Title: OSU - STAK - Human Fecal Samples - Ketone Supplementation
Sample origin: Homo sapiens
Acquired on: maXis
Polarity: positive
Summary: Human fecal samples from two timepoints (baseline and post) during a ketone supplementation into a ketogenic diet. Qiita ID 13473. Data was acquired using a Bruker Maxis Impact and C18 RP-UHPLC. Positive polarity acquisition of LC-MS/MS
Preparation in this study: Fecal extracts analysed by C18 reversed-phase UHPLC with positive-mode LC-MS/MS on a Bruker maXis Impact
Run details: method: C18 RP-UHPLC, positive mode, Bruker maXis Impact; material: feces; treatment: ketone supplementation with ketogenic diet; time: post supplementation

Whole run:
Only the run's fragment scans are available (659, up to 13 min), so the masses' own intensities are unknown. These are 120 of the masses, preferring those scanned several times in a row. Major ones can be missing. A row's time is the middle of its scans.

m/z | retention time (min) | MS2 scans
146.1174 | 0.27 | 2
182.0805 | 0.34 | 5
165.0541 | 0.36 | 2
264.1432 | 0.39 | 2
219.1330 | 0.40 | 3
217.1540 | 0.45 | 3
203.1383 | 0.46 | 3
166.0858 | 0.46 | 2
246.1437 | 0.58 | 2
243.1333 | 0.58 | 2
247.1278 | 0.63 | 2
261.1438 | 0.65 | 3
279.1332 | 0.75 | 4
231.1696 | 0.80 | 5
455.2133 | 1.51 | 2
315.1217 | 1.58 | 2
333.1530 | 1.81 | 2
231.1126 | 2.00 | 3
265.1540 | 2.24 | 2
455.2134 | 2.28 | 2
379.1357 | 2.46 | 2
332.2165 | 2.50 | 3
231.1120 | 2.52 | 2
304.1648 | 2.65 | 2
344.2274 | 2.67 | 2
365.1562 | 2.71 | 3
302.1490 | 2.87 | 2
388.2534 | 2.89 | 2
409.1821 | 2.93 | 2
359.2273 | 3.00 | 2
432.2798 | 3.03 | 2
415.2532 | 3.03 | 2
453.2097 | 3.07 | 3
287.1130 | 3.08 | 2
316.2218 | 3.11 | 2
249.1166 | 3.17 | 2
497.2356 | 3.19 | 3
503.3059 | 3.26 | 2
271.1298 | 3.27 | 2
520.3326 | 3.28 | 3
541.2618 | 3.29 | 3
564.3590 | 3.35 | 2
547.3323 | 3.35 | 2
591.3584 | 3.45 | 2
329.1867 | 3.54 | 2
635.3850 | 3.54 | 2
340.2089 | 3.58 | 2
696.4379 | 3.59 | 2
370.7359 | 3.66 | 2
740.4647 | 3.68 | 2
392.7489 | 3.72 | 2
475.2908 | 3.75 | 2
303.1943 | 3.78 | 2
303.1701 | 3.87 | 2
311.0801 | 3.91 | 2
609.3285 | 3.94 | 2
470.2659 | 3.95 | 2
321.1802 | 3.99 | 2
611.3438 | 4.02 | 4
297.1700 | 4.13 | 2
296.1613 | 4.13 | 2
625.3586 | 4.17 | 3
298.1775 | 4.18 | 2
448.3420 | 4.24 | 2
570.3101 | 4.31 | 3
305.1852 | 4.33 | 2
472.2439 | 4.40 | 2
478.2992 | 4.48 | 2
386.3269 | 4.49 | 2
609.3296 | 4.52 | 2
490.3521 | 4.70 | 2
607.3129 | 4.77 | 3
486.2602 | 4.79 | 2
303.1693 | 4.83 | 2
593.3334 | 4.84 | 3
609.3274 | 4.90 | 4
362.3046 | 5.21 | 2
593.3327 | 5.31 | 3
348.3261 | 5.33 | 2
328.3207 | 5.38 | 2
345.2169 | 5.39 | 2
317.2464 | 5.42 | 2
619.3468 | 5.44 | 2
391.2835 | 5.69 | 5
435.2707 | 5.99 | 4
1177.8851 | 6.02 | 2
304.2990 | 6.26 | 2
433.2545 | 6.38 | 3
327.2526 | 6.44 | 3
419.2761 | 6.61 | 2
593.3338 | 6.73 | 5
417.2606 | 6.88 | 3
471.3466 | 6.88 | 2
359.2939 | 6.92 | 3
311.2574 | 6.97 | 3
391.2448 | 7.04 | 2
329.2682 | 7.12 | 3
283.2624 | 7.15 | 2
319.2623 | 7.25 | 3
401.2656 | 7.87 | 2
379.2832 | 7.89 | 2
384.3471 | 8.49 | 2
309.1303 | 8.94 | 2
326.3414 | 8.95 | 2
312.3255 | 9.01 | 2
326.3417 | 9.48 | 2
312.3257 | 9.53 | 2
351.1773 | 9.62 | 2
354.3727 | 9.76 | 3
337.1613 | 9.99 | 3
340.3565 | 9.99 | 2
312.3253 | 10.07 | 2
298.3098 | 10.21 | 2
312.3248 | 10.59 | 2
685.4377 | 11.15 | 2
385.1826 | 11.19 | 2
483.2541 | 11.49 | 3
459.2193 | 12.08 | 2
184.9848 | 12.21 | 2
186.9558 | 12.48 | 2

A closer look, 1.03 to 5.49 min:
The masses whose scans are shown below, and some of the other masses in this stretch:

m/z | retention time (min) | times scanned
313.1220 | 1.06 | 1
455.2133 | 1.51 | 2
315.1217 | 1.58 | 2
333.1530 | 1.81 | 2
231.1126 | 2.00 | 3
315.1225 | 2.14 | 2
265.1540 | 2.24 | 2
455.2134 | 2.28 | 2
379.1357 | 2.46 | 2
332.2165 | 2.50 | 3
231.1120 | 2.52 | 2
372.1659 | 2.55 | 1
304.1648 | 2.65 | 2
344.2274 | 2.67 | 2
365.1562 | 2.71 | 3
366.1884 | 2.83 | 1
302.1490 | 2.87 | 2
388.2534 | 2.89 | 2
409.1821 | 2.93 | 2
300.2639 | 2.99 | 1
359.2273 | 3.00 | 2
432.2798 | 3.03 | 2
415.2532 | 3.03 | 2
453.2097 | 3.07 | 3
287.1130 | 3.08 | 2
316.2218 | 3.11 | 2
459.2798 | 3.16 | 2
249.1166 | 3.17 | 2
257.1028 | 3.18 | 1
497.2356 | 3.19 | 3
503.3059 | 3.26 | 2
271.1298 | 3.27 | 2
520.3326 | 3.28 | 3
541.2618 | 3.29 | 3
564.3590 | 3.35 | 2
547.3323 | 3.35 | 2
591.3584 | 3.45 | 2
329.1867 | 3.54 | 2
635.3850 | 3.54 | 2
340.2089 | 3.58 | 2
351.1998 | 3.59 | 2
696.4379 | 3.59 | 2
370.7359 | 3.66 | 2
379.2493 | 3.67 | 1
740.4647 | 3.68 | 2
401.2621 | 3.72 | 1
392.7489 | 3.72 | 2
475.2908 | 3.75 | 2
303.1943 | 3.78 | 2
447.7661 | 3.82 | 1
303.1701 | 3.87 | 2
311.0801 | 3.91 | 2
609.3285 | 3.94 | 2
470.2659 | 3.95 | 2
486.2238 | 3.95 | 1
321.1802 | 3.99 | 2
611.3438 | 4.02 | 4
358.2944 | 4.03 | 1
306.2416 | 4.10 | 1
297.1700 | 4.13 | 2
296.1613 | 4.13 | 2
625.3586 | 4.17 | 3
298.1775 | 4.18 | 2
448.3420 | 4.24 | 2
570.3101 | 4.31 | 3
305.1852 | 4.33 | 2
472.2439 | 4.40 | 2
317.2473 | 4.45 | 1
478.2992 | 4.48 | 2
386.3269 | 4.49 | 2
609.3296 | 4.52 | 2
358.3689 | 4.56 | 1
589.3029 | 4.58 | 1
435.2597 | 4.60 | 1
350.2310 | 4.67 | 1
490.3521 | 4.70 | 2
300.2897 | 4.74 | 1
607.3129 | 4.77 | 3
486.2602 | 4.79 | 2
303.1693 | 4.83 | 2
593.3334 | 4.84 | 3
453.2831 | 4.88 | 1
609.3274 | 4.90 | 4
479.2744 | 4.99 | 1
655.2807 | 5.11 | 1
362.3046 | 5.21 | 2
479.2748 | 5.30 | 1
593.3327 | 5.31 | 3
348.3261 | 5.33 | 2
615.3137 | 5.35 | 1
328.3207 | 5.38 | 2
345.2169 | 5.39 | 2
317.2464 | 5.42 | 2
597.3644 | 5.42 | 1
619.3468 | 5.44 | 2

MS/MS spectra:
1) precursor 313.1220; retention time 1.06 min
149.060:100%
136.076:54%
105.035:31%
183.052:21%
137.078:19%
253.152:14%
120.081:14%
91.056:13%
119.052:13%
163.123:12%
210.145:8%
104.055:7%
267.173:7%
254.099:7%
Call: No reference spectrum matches. Formula: undetermined. By mass alone: 163.123 C10H15N2+, 136.076 C8H10NO+, 120.081 C8H10N+. Commonly read as 136.076 (tyrosine immonium), though other structures fit.

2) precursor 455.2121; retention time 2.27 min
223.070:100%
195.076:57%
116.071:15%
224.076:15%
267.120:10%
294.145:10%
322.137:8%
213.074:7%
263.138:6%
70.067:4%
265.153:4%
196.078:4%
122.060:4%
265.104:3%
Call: Ion formula probably C20H31N4O8+. This spectrum alone may not be enough to confirm it.
Assigned peaks:
294.145 = C14H20N3O4+
267.120 = C9H19N2O7+
263.138 = C14H19N2O3+
223.070 = C10H11N2O4+
195.076 = C9H11N2O3+
116.071 = C5H10NO2+

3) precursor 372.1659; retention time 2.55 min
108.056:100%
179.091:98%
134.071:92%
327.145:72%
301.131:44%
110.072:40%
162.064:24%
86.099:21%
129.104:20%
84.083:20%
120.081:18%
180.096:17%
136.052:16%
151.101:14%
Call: Ion formula probably C18H22N5O4+.
Assigned peaks:
327.145 = C17H19N4O3+
136.052 = C8H8O2+•
134.071 = C7H8N3+
120.081 = C8H10N+
108.056 = C5H6N3+

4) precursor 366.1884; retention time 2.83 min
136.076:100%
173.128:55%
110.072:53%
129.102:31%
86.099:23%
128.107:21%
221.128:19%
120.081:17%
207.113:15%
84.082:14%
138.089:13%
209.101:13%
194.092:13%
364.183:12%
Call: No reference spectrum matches. Formula: undetermined. By mass alone: 136.076 C8H10NO+, 128.107 C7H14NO+, 120.081 C8H10N+. Commonly read as 136.076 (tyrosine immonium), 120.081 (phenylalanine immonium), though other structures fit.

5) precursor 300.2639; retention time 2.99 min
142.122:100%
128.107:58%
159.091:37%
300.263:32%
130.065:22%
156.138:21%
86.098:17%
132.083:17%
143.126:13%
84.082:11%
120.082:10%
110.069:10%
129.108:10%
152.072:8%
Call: Ion formula probably C16H34N3O2+.
Assigned peaks:
300.263 = C16H34N3O2+ precursor
156.138 = C9H18NO+
142.122 = C8H16NO+
130.065 = C9H8N+
128.107 = C7H14NO+
84.082 = C5H10N+

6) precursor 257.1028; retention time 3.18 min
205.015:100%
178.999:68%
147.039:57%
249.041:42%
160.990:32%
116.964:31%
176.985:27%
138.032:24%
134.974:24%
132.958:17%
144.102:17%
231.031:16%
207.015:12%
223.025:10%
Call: Reads as metal adduct ion.

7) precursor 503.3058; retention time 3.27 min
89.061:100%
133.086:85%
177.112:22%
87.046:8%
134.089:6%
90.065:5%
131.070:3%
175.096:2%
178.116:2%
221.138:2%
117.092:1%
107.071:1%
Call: Level 2: undecaethylene glycol | C22H46O12 | [M+H]+ | C(COCCOCCOCCOCCO)OCCOCCOCCOCCOCCOCCO. (Organooxygen compounds).
Assigned peaks:
221.138 = C10H21O5+
177.112 = C8H17O4+
175.096 = C8H15O4+
133.086 = C6H13O3+
131.070 = C6H11O3+
117.092 = C6H13O2+
107.071 = C4H11O3+

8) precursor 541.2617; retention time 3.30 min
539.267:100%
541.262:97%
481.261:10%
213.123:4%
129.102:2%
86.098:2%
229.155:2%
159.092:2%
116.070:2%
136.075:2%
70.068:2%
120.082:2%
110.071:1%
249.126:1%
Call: Appears at about the same time as scan 7, and the two masses fit one molecule, C22H46O12, as [M+H]+ there and [M+K]+ here. So this ion is probably C22H46KO12+.

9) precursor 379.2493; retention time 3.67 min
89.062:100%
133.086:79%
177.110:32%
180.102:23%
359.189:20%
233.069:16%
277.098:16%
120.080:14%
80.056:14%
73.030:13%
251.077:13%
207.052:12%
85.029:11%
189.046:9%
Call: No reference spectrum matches. Formula: undetermined. By mass alone: 133.086 C6H13O3+, 120.080 C8H10N+, 85.029 C4H5O2+. Commonly read as 133.086 (polyethylene glycol unit), though other structures fit.

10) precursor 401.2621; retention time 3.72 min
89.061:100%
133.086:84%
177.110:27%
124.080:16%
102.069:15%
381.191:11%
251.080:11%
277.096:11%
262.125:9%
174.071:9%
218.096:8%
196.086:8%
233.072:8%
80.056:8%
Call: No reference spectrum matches. Formula: undetermined. By mass alone: 133.086 C6H13O3+. Commonly read as 133.086 (polyethylene glycol unit), though other structures fit.

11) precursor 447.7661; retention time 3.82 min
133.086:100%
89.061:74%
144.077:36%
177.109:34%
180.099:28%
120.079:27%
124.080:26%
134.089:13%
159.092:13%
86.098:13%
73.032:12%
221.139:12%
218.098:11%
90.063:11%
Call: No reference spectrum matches. Formula: undetermined. By mass alone: 159.092 C10H11N2+, 133.086 C6H13O3+. Commonly read as 133.086 (polyethylene glycol unit), though other structures fit.

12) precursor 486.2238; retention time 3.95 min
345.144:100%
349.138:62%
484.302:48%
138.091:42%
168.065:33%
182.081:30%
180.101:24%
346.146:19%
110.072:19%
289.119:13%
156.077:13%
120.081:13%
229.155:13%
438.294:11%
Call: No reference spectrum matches. Formula: undetermined. By mass alone: 138.091 C8H12NO+, 120.081 C8H10N+.

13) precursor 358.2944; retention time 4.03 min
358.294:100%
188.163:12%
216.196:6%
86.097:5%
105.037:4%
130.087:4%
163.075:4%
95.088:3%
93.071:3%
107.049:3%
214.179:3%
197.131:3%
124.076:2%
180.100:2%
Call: Ion formula probably C20H40NO4+. This spectrum alone may not be enough to confirm it.

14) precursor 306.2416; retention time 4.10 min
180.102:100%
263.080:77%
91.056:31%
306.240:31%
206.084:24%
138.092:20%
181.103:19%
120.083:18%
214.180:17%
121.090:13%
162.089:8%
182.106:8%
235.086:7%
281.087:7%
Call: Composition C19H32NO2+; not identified further.

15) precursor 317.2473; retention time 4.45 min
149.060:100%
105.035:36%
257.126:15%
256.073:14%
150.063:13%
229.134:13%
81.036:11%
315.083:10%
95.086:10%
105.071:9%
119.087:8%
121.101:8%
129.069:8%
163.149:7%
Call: Ion formula probably C21H33O2+.

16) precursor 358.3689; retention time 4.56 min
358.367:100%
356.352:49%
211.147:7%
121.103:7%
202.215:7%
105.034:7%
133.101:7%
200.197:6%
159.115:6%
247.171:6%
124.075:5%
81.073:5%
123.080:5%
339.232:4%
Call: Ion formula probably C22H48NO2+. A better scan would help confirm this.

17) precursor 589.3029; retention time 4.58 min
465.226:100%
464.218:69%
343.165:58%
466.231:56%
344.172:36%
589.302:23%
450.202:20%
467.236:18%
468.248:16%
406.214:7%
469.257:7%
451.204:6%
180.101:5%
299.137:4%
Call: Ion C33H41N4O6+, likely [M+H]+ of C33H40N4O6; structure open. Likely class: Tetrapyrroles and derivatives.
Assigned peaks:
589.302 = C33H41N4O6+ precursor
468.248 = C26H34N3O5+
466.231 = C26H32N3O5+
465.226 = C28H33O6+
464.218 = C26H30N3O5+
450.202 = C25H28N3O5+
344.172 = C19H24N2O4+•
343.165 = C19H23N2O4+
180.101 = C10H14NO2+

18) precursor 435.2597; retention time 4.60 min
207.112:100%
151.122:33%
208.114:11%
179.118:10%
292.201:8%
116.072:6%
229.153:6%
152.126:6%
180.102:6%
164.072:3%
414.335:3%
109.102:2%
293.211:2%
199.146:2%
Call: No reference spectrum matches. Ranked ion formulas (unconfirmed): C22H35N4O5+, score 0.09. By mass alone: 151.122 C9H15N2+.

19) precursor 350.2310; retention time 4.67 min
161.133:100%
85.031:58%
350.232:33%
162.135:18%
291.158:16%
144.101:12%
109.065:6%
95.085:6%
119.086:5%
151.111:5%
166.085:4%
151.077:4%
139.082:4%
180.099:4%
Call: Ion C20H32NO4+, likely [M+H]+ of C20H31NO4; structure open. Likely class: Fatty Acyls.
Assigned peaks:
350.232 = C20H32NO4+ precursor
291.158 = C17H23O4+
166.085 = C9H12NO2+
161.133 = C12H17+
151.111 = C10H15O+
144.101 = C7H14NO2+
119.086 = C9H11+
109.065 = C7H9O+
95.085 = C7H11+
Ranked candidates for C20H31NO4 [M+H]+:
CC(C)Cc1ccc(C(C)C(=O)OC(CC(=O)[O-])C[N+](C)(C)C)cc1 (in silico), p=0.15
not listed, p=0.85

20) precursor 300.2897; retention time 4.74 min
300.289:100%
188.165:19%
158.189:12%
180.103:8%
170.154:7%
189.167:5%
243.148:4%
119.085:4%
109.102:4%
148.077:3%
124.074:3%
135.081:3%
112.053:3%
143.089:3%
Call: Ion formula probably C18H38NO2+.
Assigned peaks:
300.289 = C18H38NO2+ precursor
188.165 = C10H22NO2+
170.154 = C10H20NO+
158.189 = C10H24N+
119.085 = C9H11+
109.102 = C8H13+
Ranked candidates for C18H37NO2 [M+H]+:
octyl 10-aminodecanoate, CCCCCCCCOC(=O)CCCCCCCCCN, p=0.29
not listed, p=0.71

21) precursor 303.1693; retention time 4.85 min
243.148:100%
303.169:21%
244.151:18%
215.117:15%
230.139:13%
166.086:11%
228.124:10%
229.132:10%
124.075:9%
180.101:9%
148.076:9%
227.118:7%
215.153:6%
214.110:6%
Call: Tentatively CCC1=C(C)C(=O)NC1=Cc1[nH]c(C)c(CCC(=O)O)c1C or a related isomer (C17H22N2O3, [M+H]+). Likely class: Tetrapyrroles and derivatives.
Assigned peaks:
303.169 = C17H23N2O3+ precursor
243.148 = C15H19N2O+
229.132 = C14H17N2O+
228.124 = C14H16N2O+•
227.118 = C14H15N2O+
215.153 = C14H19N2+
215.117 = C13H15N2O+
180.101 = C10H14NO2+
166.086 = C9H12NO2+
148.076 = C9H10NO+
124.075 = C7H10NO+
Ranked candidates for C17H22N2O3 [M+H]+:
CCC1=C(C)C(=O)NC1=Cc1[nH]c(C)c(CCC(=O)O)c1C, p=0.10
CCC1=C(CC)C(=Cc2[nH]cc(CCC(=O)O)c2C)NC1=O, p=0.04
CCC1=C(C)C(=O)NC1=Cc1cc(C)c(CCCC(=O)O)[nH]1, p=0.03
not listed, p=0.83

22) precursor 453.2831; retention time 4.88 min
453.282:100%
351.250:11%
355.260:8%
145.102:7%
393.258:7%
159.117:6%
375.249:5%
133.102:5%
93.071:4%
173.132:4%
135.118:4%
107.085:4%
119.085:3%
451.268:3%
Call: Ion formula probably C25H41O7+.

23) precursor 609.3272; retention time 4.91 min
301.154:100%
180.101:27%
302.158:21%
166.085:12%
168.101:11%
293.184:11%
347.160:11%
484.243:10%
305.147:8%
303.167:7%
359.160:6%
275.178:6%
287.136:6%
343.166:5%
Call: Ion C33H45N4O7+, likely [M+H]+ of C33H44N4O7; structure open. Likely class: Tetrapyrroles and derivatives.
Assigned peaks:
484.243 = C26H34N3O6+
359.160 = C19H23N2O5+
347.160 = C18H23N2O5+
343.166 = C19H23N2O4+
303.167 = C12H23N4O5+
301.154 = C17H21N2O3+
293.184 = C16H25N2O3+
287.136 = C11H19N4O5+
275.178 = C21H23+
180.101 = C10H14NO2+
168.101 = C9H14NO2+
Ranked candidates for C33H44N4O7 [M+H]+:
C=CC1=C(C)C(Cc2[nH]c(Cc3[nH]c(CC4NC(=O)C(C)C4CCO)c(C)c3CCC(=O)O)c(CCC(=O)O)c2C)NC1=O, p=0.12
not listed, p=0.88

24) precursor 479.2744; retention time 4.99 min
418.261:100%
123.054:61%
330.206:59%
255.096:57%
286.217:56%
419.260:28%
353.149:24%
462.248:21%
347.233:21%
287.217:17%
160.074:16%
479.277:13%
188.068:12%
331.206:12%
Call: Composition C25H39N2O7+; not identified further.
Assigned peaks:
479.277 = C25H39N2O7+ precursor
462.248 = C25H36NO7+
347.233 = C20H31N2O3+
331.206 = C24H27O+
330.206 = C20H28NO3+
286.217 = C19H28NO+
255.096 = C11H15N2O5+
123.054 = C6H7N2O+

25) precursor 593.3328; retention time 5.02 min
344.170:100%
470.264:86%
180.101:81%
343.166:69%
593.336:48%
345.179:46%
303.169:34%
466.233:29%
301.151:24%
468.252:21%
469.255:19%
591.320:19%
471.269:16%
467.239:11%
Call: Ion C33H45N4O6+, likely [M+H]+ of C33H44N4O6; structure open. Likely class: Tetrapyrroles and derivatives.
Assigned peaks:
593.336 = C33H45N4O6+ precursor
470.264 = C26H36N3O5+
468.252 = C31H34NO3+
466.233 = C26H32N3O5+
345.179 = C19H25N2O4+
344.170 = C14H24N4O6+•
343.166 = C19H23N2O4+
303.169 = C17H23N2O3+
180.101 = C10H14NO2+
Ranked candidates for C33H44N4O6 [M+H]+:
CCC1=C(C)C(=O)NC1CC1=NC(=Cc2[nH]c(CC3NC(=O)C(CC)C3C)c(C)c2CCC(=O)O)C(CCC(=O)O)=C1C (in silico), p=0.12
CCC=C(C)C(Cc1[nH]c(C=C2N=C(CC3NC(=O)C(C)=C3CC)C(C)=C2CCC(=O)O)c(CCC(=O)O)c1C)NC=O, p=0.04
not listed, p=0.84

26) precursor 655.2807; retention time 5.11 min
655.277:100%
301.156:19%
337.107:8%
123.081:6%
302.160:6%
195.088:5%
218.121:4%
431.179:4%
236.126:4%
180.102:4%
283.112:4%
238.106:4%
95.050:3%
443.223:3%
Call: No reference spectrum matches. Formula: undetermined. By mass alone: 123.081 C8H11O+.

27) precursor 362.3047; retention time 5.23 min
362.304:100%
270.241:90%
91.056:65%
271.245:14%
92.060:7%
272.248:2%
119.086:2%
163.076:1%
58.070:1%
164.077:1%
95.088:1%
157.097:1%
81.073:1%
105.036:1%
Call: Composition C23H40NO2+; not identified further. A better scan would help confirm this.
Assigned peaks:
362.304 = C23H40NO2+ precursor
270.241 = C16H32NO2+

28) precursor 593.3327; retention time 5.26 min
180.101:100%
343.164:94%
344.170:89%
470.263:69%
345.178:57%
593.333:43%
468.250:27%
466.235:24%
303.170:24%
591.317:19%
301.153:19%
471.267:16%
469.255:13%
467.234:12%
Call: Ion C33H45N4O6+, likely [M+H]+ of C33H44N4O6; structure open. Likely class: Tetrapyrroles and derivatives.
Assigned peaks:
593.333 = C33H45N4O6+ precursor
470.263 = C26H36N3O5+
467.234 = C30H31N2O3+
345.178 = C14H25N4O6+
344.170 = C14H24N4O6+•
343.164 = C19H23N2O4+
303.170 = C17H23N2O3+
301.153 = C17H21N2O3+
180.101 = C10H14NO2+
Ranked candidates for C33H44N4O6 [M+H]+:
CCC1=C(C)C(=O)NC1CC1=NC(=Cc2[nH]c(CC3NC(=O)C(CC)C3C)c(C)c2CCC(=O)O)C(CCC(=O)O)=C1C (in silico), p=0.12
CCC=C(C)C(Cc1[nH]c(C=C2N=C(CC3NC(=O)C(C)=C3CC)C(C)=C2CCC(=O)O)c(CCC(=O)O)c1C)NC=O, p=0.04
not listed, p=0.84

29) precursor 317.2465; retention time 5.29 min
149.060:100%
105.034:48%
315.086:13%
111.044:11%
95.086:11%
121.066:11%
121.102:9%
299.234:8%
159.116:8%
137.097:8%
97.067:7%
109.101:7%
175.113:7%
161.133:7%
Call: Composition C21H33O2+; not identified further.
Assigned peaks:
161.133 = C12H17+
159.116 = C12H15+
149.060 = C9H9O2+
137.097 = C9H13O+
121.102 = C9H13+
111.044 = C6H7O2+
109.101 = C8H13+
105.034 = C7H5O+
95.086 = C7H11+

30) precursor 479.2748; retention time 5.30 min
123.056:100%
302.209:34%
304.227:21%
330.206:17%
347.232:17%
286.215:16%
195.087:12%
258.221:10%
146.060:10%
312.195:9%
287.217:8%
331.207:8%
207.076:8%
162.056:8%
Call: Ion formula probably C25H39N2O7+.
Assigned peaks:
347.232 = C20H31N2O3+
330.206 = C20H28NO3+
312.195 = C20H26NO2+
304.227 = C19H30NO2+
286.215 = C19H28NO+
258.221 = C18H28N+
207.076 = C10H11N2O3+
146.060 = C9H8NO+
123.056 = C6H7N2O+

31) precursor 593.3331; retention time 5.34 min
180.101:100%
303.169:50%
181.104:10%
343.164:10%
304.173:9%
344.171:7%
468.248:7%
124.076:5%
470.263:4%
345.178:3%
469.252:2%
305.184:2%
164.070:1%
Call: [M+H]+ of C33H44N4O6; best candidate, uncertain: Urobilinogen, CCC1=C(C)C(Cc2[nH]c(Cc3[nH]c(CC4NC(=O)C(C)=C4CC)c(C)c3CCC(=O)O)c(CCC(=O)O)c2C)NC1=O.
Assigned peaks:
470.263 = C26H36N3O5+
468.248 = C26H34N3O5+
343.164 = C19H23N2O4+
303.169 = C17H23N2O3+
180.101 = C10H14NO2+
124.076 = C7H10NO+
Ranked candidates for C33H44N4O6 [M+H]+:
Urobilinogen, CCC1=C(C)C(Cc2[nH]c(Cc3[nH]c(CC4NC(=O)C(C)=C4CC)c(C)c3CCC(=O)O)c(CCC(=O)O)c2C)NC1=O, p=0.65
CCC1=C(C)C(Cc2[nH]c(Cc3[nH]c(CC4NC(=O)C(CC)=C4C)c(C)c3CCC(=O)O)c(CCC(=O)O)c2C)NC1=O, p=0.06
not listed, p=0.29

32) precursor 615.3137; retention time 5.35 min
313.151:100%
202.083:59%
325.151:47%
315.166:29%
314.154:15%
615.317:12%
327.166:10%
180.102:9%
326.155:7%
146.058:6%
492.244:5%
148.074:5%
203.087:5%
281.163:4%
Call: Elutes with scan 31, and together they fit one molecule, C33H44N4O6, as [M+H]+ there and [M+Na]+ here. [M+Na]+ of C33H44N4O6; best candidate, uncertain: Urobilinogen, CCC1=C(C)C(Cc2[nH]c(Cc3[nH]c(CC4NC(=O)C(C)=C4CC)c(C)c3CCC(=O)O)c(CCC(=O)O)c2C)NC1=O. Likely class: Tetrapyrroles and derivatives.
Assigned peaks:
615.317 = C33H44N4NaO6+ precursor
492.244 = C26H35N3NaO5+
202.083 = C10H13NNaO2+
180.102 = C10H14NO2+
148.074 = C7H11NNaO+
146.058 = C7H9NNaO+
Ranked candidates for C33H44N4O6 [M+Na]+:
Urobilinogen, CCC1=C(C)C(Cc2[nH]c(Cc3[nH]c(CC4NC(=O)C(C)=C4CC)c(C)c3CCC(=O)O)c(CCC(=O)O)c2C)NC1=O, p=0.57
CCC1=C(C)C(Cc2[nH]c(Cc3[nH]c(CC4NC(=O)C(CC)=C4C)c(C)c3CCC(=O)O)c(CCC(=O)O)c2C)NC1=O, p=0.16
not listed, p=0.27

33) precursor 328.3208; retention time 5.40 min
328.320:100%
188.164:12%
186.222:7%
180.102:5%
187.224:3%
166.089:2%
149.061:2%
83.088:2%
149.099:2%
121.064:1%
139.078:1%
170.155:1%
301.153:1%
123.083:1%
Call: Ion formula probably C20H42NO2+. A better scan would help confirm this.

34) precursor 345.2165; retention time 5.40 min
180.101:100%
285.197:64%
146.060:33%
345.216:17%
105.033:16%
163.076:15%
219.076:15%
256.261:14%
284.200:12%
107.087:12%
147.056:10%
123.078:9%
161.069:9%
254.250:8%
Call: Ion formula probably C20H29N2O3+.

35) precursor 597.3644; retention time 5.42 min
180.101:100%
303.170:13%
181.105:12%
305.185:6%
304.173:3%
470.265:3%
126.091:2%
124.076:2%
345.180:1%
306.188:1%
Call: Likely Stercobilinogen, CCC1C(=O)NC(Cc2[nH]c(Cc3[nH]c(CC4NC(=O)C(C)C4CC)c(C)c3CCC(=O)O)c(CCC(=O)O)c2C)C1C (C33H48N4O6, [M+H]+).
Assigned peaks:
305.185 = C17H25N2O3+
303.170 = C17H23N2O3+
180.101 = C10H14NO2+
Ranked candidates for C33H48N4O6 [M+H]+:
Stercobilinogen, CCC1C(=O)NC(Cc2[nH]c(Cc3[nH]c(CC4NC(=O)C(C)C4CC)c(C)c3CCC(=O)O)c(CCC(=O)O)c2C)C1C, p=0.71
not listed, p=0.29

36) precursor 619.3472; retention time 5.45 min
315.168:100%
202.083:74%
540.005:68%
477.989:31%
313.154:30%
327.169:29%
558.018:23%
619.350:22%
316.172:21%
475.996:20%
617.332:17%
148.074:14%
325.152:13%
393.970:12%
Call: Comes out with scan 35, and the two masses fit one molecule, C33H48N4O6, as [M+H]+ there and [M+Na]+ here. Likely Stercobilinogen, CCC1C(=O)NC(Cc2[nH]c(Cc3[nH]c(CC4NC(=O)C(C)C4CC)c(C)c3CCC(=O)O)c(CCC(=O)O)c2C)C1C (C33H48N4O6, [M+Na]+).
Assigned peaks:
619.350 = C33H48N4NaO6+ precursor
315.168 = C16H24N2NaO3+
202.083 = C10H13NNaO2+
148.074 = C7H8N4+•
Ranked candidates for C33H48N4O6 [M+Na]+:
Stercobilinogen, CCC1C(=O)NC(Cc2[nH]c(Cc3[nH]c(CC4NC(=O)C(C)C4CC)c(C)c3CCC(=O)O)c(CCC(=O)O)c2C)C1C, p=0.70
not listed, p=0.30

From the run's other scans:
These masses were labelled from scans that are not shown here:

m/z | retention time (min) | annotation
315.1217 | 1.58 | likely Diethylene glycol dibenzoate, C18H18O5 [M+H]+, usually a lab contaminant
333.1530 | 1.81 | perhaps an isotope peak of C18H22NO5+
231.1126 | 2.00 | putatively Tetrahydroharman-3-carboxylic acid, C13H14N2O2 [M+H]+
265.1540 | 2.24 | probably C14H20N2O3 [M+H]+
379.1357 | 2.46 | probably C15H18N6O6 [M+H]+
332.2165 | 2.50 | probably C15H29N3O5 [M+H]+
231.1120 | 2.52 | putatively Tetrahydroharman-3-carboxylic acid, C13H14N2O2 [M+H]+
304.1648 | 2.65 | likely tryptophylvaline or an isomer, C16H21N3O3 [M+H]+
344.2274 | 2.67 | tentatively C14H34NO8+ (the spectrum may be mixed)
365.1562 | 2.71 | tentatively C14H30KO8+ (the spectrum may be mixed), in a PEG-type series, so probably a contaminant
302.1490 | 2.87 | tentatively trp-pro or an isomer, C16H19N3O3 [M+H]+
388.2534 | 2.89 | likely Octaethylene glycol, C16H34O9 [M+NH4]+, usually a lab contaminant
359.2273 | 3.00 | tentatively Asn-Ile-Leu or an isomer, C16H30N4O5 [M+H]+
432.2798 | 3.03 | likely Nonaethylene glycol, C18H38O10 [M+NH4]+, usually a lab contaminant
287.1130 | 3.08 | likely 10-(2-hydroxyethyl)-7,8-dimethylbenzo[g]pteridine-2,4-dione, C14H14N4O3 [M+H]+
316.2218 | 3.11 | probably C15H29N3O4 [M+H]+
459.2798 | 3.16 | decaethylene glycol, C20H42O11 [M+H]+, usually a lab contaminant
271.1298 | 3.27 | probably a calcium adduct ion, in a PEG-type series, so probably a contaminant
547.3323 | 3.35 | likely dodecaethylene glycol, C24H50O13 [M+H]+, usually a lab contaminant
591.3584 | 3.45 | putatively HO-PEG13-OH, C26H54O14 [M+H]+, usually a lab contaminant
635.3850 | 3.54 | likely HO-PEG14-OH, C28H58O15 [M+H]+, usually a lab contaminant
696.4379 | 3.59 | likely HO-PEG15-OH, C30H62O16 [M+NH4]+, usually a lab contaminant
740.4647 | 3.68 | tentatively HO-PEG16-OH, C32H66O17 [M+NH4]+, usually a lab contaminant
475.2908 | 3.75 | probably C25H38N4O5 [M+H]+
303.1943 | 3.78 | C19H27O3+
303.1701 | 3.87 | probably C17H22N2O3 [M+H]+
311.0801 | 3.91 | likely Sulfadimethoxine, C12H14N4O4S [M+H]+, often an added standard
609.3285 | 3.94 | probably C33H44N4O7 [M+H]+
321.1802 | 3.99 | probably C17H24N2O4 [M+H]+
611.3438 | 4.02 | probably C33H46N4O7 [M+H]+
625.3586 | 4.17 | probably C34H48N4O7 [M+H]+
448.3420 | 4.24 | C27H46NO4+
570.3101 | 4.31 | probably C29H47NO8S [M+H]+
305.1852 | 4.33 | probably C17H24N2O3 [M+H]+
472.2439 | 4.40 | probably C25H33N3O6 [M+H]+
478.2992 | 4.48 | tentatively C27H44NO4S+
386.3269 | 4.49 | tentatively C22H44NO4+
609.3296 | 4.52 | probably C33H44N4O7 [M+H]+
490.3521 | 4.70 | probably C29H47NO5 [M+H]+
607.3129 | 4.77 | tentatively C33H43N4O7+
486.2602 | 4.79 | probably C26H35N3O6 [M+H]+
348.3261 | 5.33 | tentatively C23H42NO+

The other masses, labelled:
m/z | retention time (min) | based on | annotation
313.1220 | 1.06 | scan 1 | unassigned
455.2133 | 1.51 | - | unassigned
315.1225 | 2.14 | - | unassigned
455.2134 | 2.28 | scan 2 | tentatively C20H31N4O8+
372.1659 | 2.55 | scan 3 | tentatively C18H22N5O4+
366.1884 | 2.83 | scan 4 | unassigned
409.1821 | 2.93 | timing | probably [M+K]+ of the molecule that gives 388.2534 (likely Octaethylene glycol), usually a lab contaminant
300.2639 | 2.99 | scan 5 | tentatively C16H34N3O2+
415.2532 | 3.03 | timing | probably [M+H]+ of the molecule that gives 432.2798 (likely Nonaethylene glycol), usually a lab contaminant
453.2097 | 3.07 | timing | probably [M+K]+ of the molecule that gives 432.2798 (likely Nonaethylene glycol), usually a lab contaminant
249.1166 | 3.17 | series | likely an ethoxylated polymer, in a series with steps of C2H4O
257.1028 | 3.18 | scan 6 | probably a metal adduct ion
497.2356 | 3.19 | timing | probably [M+K]+ of the molecule that gives 459.2798 (decaethylene glycol), usually a lab contaminant
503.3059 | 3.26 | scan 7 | putatively undecaethylene glycol, C22H46O12 [M+H]+, usually a lab contaminant
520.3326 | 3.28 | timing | probably [M+NH4]+ of the molecule that gives 503.3059 (putatively undecaethylene glycol), usually a lab contaminant
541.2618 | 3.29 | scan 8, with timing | probably [M+K]+ of the molecule that gives 503.3059 (putatively undecaethylene glycol), usually a lab contaminant
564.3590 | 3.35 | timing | probably [M+NH4]+ of the molecule that gives 547.3323 (likely dodecaethylene glycol), usually a lab contaminant
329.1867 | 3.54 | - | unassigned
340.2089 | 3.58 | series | likely an ethoxylated polymer, in a series with steps of C2H4O
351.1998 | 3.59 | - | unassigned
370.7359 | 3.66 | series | likely an ethoxylated polymer, in a series with steps of C2H4O
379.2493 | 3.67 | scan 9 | unassigned
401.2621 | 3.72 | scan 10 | unassigned
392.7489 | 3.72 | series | likely an ethoxylated polymer, in a series with steps of C2H4O
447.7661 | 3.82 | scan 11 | unassigned
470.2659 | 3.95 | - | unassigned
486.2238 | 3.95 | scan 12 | unassigned
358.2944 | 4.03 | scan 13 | tentatively C20H40NO4+
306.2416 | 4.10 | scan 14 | probably C19H32NO2+
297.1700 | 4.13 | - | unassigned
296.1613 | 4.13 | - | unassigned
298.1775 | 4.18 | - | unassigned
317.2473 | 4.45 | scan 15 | tentatively C21H33O2+
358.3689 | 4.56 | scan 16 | tentatively C22H48NO2+
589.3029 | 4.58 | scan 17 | probably C33H40N4O6 [M+H]+
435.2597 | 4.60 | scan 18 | unassigned
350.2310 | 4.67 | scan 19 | probably C20H31NO4 [M+H]+
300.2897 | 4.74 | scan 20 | tentatively C18H38NO2+
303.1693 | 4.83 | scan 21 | tentatively CCC1=C(C)C(=O)NC1=Cc1[nH]c(C)c(CCC(=O)O)c1C or an isomer, C17H22N2O3 [M+H]+
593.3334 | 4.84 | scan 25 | probably C33H44N4O6 [M+H]+
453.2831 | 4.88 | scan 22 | tentatively C25H41O7+
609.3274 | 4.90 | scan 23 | probably C33H44N4O7 [M+H]+
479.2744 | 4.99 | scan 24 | C25H39N2O7+
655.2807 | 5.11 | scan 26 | unassigned
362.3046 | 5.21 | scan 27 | probably C23H40NO2+
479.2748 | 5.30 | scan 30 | tentatively C25H39N2O7+
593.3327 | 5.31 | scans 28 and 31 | tentatively Urobilinogen, C33H44N4O6 [M+H]+
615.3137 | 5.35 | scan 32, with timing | probably [M+Na]+ of the molecule that gives 593.3327 (tentatively Urobilinogen)
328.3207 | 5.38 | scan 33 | tentatively C20H42NO2+
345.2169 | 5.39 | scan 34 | tentatively C20H29N2O3+
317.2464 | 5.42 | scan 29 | C21H33O2+
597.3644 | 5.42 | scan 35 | likely Stercobilinogen, C33H48N4O6 [M+H]+
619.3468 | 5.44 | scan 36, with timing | probably [M+Na]+ of the molecule that gives 597.3644 (likely Stercobilinogen)

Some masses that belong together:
- At 2.89 min, 2 masses probably come from one molecule, likely Octaethylene glycol (C16H34O9), usually a lab contaminant: 388.2534 [M+NH4]+ and 409.1821 [M+K]+.
- At 3.03 min, 3 masses probably come from one molecule, likely Nonaethylene glycol (C18H38O10), usually a lab contaminant: 432.2798 [M+NH4]+, 415.2532 [M+H]+ and 453.2097 [M+K]+.
- At 3.16 min, 2 masses probably come from one molecule, decaethylene glycol (C20H42O11), usually a lab contaminant: 459.2798 [M+H]+ and 497.2356 [M+K]+.
- At 3.26 min, 3 masses probably come from one molecule, putatively undecaethylene glycol (C22H46O12), usually a lab contaminant: 503.3059 [M+H]+, 520.3326 [M+NH4]+ and 541.2618 [M+K]+.
- At 3.35 min, 2 masses probably come from one molecule, likely dodecaethylene glycol (C24H50O13), usually a lab contaminant: 547.3323 [M+H]+ and 564.3590 [M+NH4]+.
- At 5.31 min, 2 masses probably come from one molecule, tentatively Urobilinogen (C33H44N4O6): 593.3327 [M+H]+ and 615.3137 [M+Na]+.
- At 5.42 min, 2 masses probably come from one molecule, likely Stercobilinogen (C33H48N4O6): 597.3644 [M+H]+ and 619.3468 [M+Na]+.